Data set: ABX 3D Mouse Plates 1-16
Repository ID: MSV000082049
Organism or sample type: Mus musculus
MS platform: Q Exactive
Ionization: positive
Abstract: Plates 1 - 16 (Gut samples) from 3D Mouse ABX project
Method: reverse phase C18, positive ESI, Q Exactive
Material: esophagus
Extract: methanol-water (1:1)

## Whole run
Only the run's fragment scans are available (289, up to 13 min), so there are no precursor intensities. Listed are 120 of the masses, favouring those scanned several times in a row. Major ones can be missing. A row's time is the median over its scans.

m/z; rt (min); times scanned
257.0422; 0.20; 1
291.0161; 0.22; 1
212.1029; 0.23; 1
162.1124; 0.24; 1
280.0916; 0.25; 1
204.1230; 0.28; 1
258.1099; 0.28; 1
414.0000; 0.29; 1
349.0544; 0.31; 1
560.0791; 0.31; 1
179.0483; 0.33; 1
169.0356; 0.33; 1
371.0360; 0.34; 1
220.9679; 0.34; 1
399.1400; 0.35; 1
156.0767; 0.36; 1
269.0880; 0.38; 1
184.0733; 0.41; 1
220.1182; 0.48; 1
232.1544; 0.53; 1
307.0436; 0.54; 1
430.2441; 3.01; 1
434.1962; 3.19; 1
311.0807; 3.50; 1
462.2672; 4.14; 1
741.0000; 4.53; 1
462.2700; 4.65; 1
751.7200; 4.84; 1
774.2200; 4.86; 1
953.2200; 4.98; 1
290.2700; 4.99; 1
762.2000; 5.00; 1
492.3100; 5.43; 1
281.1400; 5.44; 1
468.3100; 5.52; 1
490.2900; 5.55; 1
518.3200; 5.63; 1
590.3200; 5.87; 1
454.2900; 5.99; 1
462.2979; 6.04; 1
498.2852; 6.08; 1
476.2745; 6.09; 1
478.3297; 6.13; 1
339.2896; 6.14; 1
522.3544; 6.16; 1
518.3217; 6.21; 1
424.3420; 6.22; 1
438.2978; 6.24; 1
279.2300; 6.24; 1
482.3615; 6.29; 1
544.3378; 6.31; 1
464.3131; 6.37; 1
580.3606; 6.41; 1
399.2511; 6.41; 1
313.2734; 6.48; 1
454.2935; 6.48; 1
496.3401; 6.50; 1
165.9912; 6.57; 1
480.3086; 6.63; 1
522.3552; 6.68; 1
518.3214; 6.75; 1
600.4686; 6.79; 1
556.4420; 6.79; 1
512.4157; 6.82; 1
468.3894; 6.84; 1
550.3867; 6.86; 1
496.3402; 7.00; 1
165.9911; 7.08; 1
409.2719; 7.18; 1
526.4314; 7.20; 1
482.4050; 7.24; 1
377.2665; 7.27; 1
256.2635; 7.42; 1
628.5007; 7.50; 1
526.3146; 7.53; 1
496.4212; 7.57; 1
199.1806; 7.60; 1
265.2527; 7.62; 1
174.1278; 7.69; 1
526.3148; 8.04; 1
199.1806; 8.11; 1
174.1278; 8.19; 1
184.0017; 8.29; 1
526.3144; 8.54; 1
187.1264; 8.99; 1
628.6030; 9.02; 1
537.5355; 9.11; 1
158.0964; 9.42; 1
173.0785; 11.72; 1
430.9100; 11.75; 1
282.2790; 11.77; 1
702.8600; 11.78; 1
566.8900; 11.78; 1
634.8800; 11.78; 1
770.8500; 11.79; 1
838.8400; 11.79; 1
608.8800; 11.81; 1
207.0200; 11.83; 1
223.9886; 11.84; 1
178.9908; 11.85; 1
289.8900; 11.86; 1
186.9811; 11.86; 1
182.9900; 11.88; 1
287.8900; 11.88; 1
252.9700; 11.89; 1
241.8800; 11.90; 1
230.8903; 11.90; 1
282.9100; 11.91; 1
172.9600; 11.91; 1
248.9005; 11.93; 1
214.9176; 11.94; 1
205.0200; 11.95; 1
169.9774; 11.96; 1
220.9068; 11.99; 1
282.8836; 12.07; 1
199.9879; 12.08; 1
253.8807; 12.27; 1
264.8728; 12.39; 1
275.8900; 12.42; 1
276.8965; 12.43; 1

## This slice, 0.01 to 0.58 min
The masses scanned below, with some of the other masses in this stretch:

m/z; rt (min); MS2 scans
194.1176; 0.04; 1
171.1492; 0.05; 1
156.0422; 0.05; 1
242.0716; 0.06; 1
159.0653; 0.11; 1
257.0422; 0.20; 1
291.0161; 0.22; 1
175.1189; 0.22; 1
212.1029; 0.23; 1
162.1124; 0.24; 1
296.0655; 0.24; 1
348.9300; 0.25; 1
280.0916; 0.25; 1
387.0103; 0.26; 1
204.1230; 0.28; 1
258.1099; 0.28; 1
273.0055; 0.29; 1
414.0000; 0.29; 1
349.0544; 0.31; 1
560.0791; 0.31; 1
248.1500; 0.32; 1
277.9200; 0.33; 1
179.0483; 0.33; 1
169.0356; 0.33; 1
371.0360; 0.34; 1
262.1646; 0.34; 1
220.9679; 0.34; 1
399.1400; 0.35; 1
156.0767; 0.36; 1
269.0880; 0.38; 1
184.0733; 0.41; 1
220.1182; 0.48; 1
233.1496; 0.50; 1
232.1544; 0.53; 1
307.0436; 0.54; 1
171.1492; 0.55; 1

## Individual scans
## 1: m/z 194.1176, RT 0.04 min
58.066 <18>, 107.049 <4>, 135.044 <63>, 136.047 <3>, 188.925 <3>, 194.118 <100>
[M]+ of C11H16NO2; best candidate, uncertain: (4-carboxyphenyl)methyl-trimethylazanium, C[N+](C)(C)Cc1ccc(C(=O)O)cc1.
Assigned peaks:
- 58.066 C3H8N+ (loss of C8H8O2)
- 107.049 C7H7O+ (loss of C4H9NO)
- 135.044 C8H7O2+ (loss of C3H9N)
- 194.118 precursor
Candidates for C11H16NO2 [M]+, with the chance of each:
- (4-carboxyphenyl)methyl-trimethylazanium, C[N+](C)(C)Cc1ccc(C(=O)O)cc1 58%
- (3-carboxyphenyl)methyl-trimethylazanium, C[N+](C)(C)Cc1cccc(C(=O)O)c1 6%
- not listed 36%

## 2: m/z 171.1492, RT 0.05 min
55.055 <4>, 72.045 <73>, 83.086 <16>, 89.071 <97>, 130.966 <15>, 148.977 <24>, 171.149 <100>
[M+H]+ of C9H18N2O; best candidate, uncertain: 3-Cyclohexyl-1,1-dimethylurea, CN(C)C(=O)NC1CCCCC1.
Assigned peaks:
- 55.055 C4H7+ (loss of C5H12N2O)
- 72.045 C3H6NO+ (loss of C6H13N)
- 83.086 C6H11+ (loss of C3H8N2O)
- 89.071 C3H9N2O+ (loss of C6H10)
- 171.149 precursor
Candidates for C9H18N2O [M+H]+, with the chance of each:
- 3-Cyclohexyl-1,1-dimethylurea, CN(C)C(=O)NC1CCCCC1 57%
- not listed 43%

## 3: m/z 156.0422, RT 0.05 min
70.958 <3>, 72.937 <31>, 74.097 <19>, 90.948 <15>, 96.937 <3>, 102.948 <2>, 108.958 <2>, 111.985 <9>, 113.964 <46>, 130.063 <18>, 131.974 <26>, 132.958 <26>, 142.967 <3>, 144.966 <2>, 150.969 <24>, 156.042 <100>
Reads as inorganic or metal-containing ion. This scan alone may not settle the call.

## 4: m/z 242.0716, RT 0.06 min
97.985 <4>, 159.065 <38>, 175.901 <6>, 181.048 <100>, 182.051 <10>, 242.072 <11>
Likely triacetin, CC(=O)OCC(COC(C)=O)OC(C)=O (C9H14O6, [M+Na]+). Likely class: Glycerolipids. What was isolated is the M+1 isotope of that ion.

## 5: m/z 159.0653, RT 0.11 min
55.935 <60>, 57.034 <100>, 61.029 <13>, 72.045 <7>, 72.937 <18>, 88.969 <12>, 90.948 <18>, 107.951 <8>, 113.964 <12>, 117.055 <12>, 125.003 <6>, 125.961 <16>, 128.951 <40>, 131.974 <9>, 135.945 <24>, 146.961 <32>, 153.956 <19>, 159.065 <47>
Best ion formula, uncertain: C7H11O4+.

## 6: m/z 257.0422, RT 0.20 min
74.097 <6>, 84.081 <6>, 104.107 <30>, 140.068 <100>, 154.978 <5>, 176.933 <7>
Best ion formula, uncertain: C7H14O8P+. This ion alone may not settle the call. Some main peaks are unassigned, so the spectrum may be mixed.

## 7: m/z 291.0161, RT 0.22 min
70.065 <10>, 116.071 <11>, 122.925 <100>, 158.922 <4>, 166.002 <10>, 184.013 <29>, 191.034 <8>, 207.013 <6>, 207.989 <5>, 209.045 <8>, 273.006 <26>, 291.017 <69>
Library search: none. Formula: undetermined. Losses from the precursor: H2O to 273.006. Fragments with one fitting formula: 70.065 C4H8N+.

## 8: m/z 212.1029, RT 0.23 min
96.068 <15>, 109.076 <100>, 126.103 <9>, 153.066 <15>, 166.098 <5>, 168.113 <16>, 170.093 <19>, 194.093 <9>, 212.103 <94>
Likely N-Acetyl-3-methylhistidine, CC(=O)NC(Cc1cncn1C)C(=O)O (C9H13N3O3, [M+H]+). Likely class: Carboxylic acids and derivatives.
Assigned peaks:
- 109.076 C6H9N2+ (loss of C3H5NO3)
- 126.103 C6H12N3+ (loss of C3H2O3)
- 153.066 C7H9N2O2+ (piece *C(Cc1cncn1C)C(=O)O)
- 166.098 C8H12N3O+ (loss of CH2O2)
- 168.113 C8H14N3O+ (loss of CO2)
- 170.093 C7H12N3O2+ (loss of C2H2O)
- 194.093 C9H12N3O2+ (loss of H2O)
- 212.103 precursor
Candidates for C9H13N3O3 [M+H]+, with the chance of each:
- N-Acetyl-3-methylhistidine, CC(=O)NC(Cc1cncn1C)C(=O)O 71%
- N-Acetyl-1-methyl-histidine, CC(=O)NC(Cc1cn(C)cn1)C(=O)O 7%
- not listed 22%

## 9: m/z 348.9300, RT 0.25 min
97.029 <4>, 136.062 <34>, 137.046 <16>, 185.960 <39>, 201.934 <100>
Reads as inorganic or metal-containing ion.

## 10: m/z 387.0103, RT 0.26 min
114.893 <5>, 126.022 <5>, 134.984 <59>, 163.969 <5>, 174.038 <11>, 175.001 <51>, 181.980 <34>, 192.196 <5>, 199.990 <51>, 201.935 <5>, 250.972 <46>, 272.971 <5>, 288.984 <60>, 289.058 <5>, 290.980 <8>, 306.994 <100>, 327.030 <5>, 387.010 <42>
Best ion formula, uncertain: C10H13KN4O8P+. Likely class: Purine nucleotides.
Assigned peaks:
- 174.038 C4H6N4O4+•
- 250.972 C5H9KO7P+ (loss of C5H4N4O)
- 387.010 precursor

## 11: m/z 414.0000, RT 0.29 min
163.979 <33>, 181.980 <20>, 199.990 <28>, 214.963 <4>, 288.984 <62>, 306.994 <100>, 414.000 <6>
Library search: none. Ranked ion formulas (unconfirmed): C15H7F3N3O6S+, score 0.09.

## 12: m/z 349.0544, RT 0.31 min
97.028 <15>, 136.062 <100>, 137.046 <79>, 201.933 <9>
Ion formula C10H14N4O8P+; adduct and structure open. This ion alone may not settle the call.

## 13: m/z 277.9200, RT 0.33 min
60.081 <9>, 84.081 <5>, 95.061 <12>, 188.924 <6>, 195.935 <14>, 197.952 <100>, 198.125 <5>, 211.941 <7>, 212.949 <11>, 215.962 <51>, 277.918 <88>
Reads as inorganic or metal-containing ion.

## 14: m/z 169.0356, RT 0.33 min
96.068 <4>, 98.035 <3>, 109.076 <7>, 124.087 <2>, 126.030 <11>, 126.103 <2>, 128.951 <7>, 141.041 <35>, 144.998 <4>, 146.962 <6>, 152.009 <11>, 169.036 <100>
Likely Uric acid, O=c1[nH]c(=O)c2[nH]c(O)nc2[nH]1 (C5H4N4O3, [M+H]+). Likely class: Imidazopyrimidines.
Assigned peaks:
- 98.035 C3H4N3O+ (loss of C2HNO2)
- 126.030 C4H4N3O2+ (loss of HNCO)
- 141.041 C4H5N4O2+ (loss of CO)
- 169.036 precursor
Candidates for C5H4N4O3 [M+H]+, with the chance of each:
- Uric acid, O=c1[nH]c(=O)c2[nH]c(O)nc2[nH]1 85%
- 2,4-dihydro-1H-pyrazolo[4,3-d]pyrimidine-3,5,7-trione, O=c1[nH]c(=O)c2[nH][nH]c(=O)c2[nH]1 3%
- not listed 12%

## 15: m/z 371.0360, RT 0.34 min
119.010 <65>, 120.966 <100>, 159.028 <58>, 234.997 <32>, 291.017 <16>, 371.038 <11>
Likely Inosine-5'-monophosphate, O=c1nc[nH]c2c1ncn2C1OC(COP(=O)(O)O)C(O)C1O (C10H13N4O8P, [M+Na]+).

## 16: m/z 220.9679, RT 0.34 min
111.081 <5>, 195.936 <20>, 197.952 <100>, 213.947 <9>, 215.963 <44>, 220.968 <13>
Reads as inorganic or metal-containing ion.

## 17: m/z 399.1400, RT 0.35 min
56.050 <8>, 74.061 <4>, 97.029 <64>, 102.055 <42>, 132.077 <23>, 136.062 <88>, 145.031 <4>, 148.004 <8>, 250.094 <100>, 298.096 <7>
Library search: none. Formula: undetermined. Fragments with one fitting formula: 136.062 C5H6N5+, 102.055 C4H8NO2+, 97.029 C5H5O2+, 56.050 C3H6N+. Commonly read as 136.062 (protonated adenine), though other structures fit.

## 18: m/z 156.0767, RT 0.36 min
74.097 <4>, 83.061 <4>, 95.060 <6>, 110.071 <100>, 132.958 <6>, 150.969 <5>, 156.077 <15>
Likely histidine, NC(Cc1c[nH]cn1)C(=O)O (C6H9N3O2, [M+H]+). Likely class: Carboxylic acids and derivatives.
Assigned peaks:
- 83.061 C4H7N2+ (piece *Cc1c[nH]cn1)
- 95.060 C5H7N2+ (loss of CH3NO2)
- 110.071 C5H8N3+ histidine immonium
- 156.077 precursor
Candidates for C6H9N3O2 [M+H]+, with the chance of each:
- histidine, NC(Cc1c[nH]cn1)C(=O)O 90%
- not listed 10%

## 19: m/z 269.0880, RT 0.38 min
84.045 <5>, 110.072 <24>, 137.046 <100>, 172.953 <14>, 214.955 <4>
Likely Inosine, O=c1nc[nH]c2c1ncn2C1OC(CO)C(O)C1O (C10H12N4O5, [M+H]+). Likely class: Purine nucleosides.
Assigned peaks:
- 84.045 C4H6NO+ (loss of C6H7N3O4)
- 110.072 C5H8N3+ (loss of C5H5NO5)
- 137.046 C5H5N4O+ (piece *n1cnc2c(=O)nc[nH]c21)
Candidates for C10H12N4O5 [M+H]+, with the chance of each:
- Inosine, O=c1nc[nH]c2c1ncn2C1OC(CO)C(O)C1O 73%
- Allopurinol riboside, OCC1OC(n2ncc3c(O)ncnc32)C(O)C1O 10%
- not listed 17%

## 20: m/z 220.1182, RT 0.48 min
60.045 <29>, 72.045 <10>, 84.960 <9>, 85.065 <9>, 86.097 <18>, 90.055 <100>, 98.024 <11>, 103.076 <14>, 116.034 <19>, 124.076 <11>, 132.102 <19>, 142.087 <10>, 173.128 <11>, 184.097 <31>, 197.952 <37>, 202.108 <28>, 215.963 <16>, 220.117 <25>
Likely pantothenic acid, CC(C)(CO)C(O)C(=O)NCCC(=O)O (C9H17NO5, [M+H]+).
Assigned peaks:
- 60.045 C2H6NO+ (loss of C7H12O4)
- 72.045 C3H6NO+ (loss of C6H12O4)
- 85.065 C5H9O+ (loss of C4H9NO4)
- 86.097 C5H12N+ (loss of C4H6O5)
- 90.055 C3H8NO2+ (loss of C6H10O3)
- 98.024 C4H4NO2+
- 103.076 C5H11O2+ (piece *C(O)C(C)(C)CO)
- 116.034 C4H6NO3+ (piece *C(=O)NCCC(=O)O)
- 124.076 C7H10NO+
- 132.102 C6H14NO2+ (loss of C3H4O3)
- 142.087 C7H12NO2+ (loss of C2H6O3)
- 184.097 C9H14NO3+ (loss of 2 H2O)
- 202.108 C9H16NO4+ (loss of H2O)
- 220.117 precursor
Candidates for C9H17NO5 [M+H]+, with the chance of each:
- pantothenic acid, CC(C)(CO)C(O)C(=O)NCCC(=O)O 81%
- not listed 19%

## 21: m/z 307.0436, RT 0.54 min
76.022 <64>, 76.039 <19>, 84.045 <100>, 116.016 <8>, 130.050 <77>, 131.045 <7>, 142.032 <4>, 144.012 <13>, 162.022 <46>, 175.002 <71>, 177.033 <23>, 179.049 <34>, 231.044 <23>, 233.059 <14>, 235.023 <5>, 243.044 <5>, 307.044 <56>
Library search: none. Ranked ion formulas (unconfirmed): C8H12N4O7P+, score 0.44. Losses from the precursor: C5H8O4 to 175.002. Fragments with one fitting formula: 130.050 C5H8NO3+, 84.045 C4H6NO+, 76.039 C2H6NO2+. Commonly read as 84.045 (glutamate or glutamine fragment), though other structures fit.

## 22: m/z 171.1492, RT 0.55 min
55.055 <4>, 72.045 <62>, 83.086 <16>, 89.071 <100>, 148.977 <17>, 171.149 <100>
Likely formula C9H18N2O ([M+H]+, ion C9H19N2O+).
Assigned peaks:
- 55.055 C4H7+ (loss of C5H12N2O)
- 72.045 C3H6NO+ (loss of C6H13N)
- 83.086 C6H11+ (loss of C3H8N2O)
- 89.071 C3H9N2O+ (loss of C6H10)
- 171.149 precursor
Candidates for C9H18N2O [M+H]+, with the chance of each:
- 3-Cyclohexyl-1,1-dimethylurea, CN(C)C(=O)NC1CCCCC1 28%
- not listed 72%

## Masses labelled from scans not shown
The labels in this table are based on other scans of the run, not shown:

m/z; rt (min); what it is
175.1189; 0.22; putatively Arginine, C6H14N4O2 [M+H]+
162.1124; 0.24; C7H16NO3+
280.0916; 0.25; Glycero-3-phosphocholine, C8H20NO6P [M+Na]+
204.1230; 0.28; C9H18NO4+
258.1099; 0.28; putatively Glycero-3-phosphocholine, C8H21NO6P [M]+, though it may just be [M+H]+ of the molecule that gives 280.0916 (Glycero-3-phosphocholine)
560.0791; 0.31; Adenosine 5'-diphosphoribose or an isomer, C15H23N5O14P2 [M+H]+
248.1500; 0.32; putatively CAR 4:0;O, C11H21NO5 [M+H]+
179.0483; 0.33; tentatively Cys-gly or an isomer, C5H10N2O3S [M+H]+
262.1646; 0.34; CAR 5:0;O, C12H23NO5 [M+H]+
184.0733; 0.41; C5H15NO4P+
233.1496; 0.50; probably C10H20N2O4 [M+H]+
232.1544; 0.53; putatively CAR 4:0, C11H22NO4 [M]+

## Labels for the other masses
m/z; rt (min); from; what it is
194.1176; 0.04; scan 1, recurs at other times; tentatively (4-carboxyphenyl)methyl-trimethylazanium, C11H16NO2 [M]+, usually a lab contaminant (perhaps background, or a peak's tail)
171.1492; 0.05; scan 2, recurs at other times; tentatively 3-Cyclohexyl-1,1-dimethylurea, C9H18N2O [M+H]+ (perhaps background, or a peak's tail)
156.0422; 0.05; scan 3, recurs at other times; probably an inorganic or metal-containing ion (perhaps background, or a peak's tail)
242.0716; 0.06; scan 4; perhaps an isotope peak of C9H14NaO6+
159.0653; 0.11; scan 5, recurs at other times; tentatively C7H11O4+ (perhaps background, or a peak's tail)
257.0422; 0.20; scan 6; tentatively C7H14O8P+ (the spectrum may be mixed)
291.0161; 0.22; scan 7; no label
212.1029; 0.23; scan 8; likely N-Acetyl-3-methylhistidine, C9H13N3O3 [M+H]+
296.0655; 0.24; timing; probably [M+K]+ of the molecule that gives 280.0916 (Glycero-3-phosphocholine)
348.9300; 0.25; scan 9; probably an inorganic or metal-containing ion
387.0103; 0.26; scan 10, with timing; probably [M+K]+ of the molecule that gives 371.0360 (likely Inosine-5'-monophosphate)
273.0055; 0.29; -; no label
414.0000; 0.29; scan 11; no label
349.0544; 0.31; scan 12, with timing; probably [M+H]+ of the molecule that gives 371.0360 (likely Inosine-5'-monophosphate)
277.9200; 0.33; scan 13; probably an inorganic or metal-containing ion
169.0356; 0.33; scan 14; likely Uric acid, C5H4N4O3 [M+H]+
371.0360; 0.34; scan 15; likely Inosine-5'-monophosphate, C10H13N4O8P [M+Na]+
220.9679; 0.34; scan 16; probably an inorganic or metal-containing ion
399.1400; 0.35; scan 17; no label
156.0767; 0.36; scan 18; likely histidine, C6H9N3O2 [M+H]+
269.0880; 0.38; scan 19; likely Inosine, C10H12N4O5 [M+H]+
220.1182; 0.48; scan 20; likely pantothenic acid, C9H17NO5 [M+H]+
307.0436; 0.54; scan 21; no label
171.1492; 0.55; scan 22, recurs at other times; probably C9H18N2O [M+H]+ (perhaps background, or a peak's tail)

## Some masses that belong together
- At 0.25 min, 2 masses probably come from one molecule, Glycero-3-phosphocholine (C8H20NO6P): 280.0916 [M+Na]+ and 296.0655 [M+K]+.
- At 0.34 min, 3 masses probably come from one molecule, likely Inosine-5'-monophosphate (C10H13N4O8P): 371.0360 [M+Na]+, 349.0544 [M+H]+ and 387.0103 [M+K]+.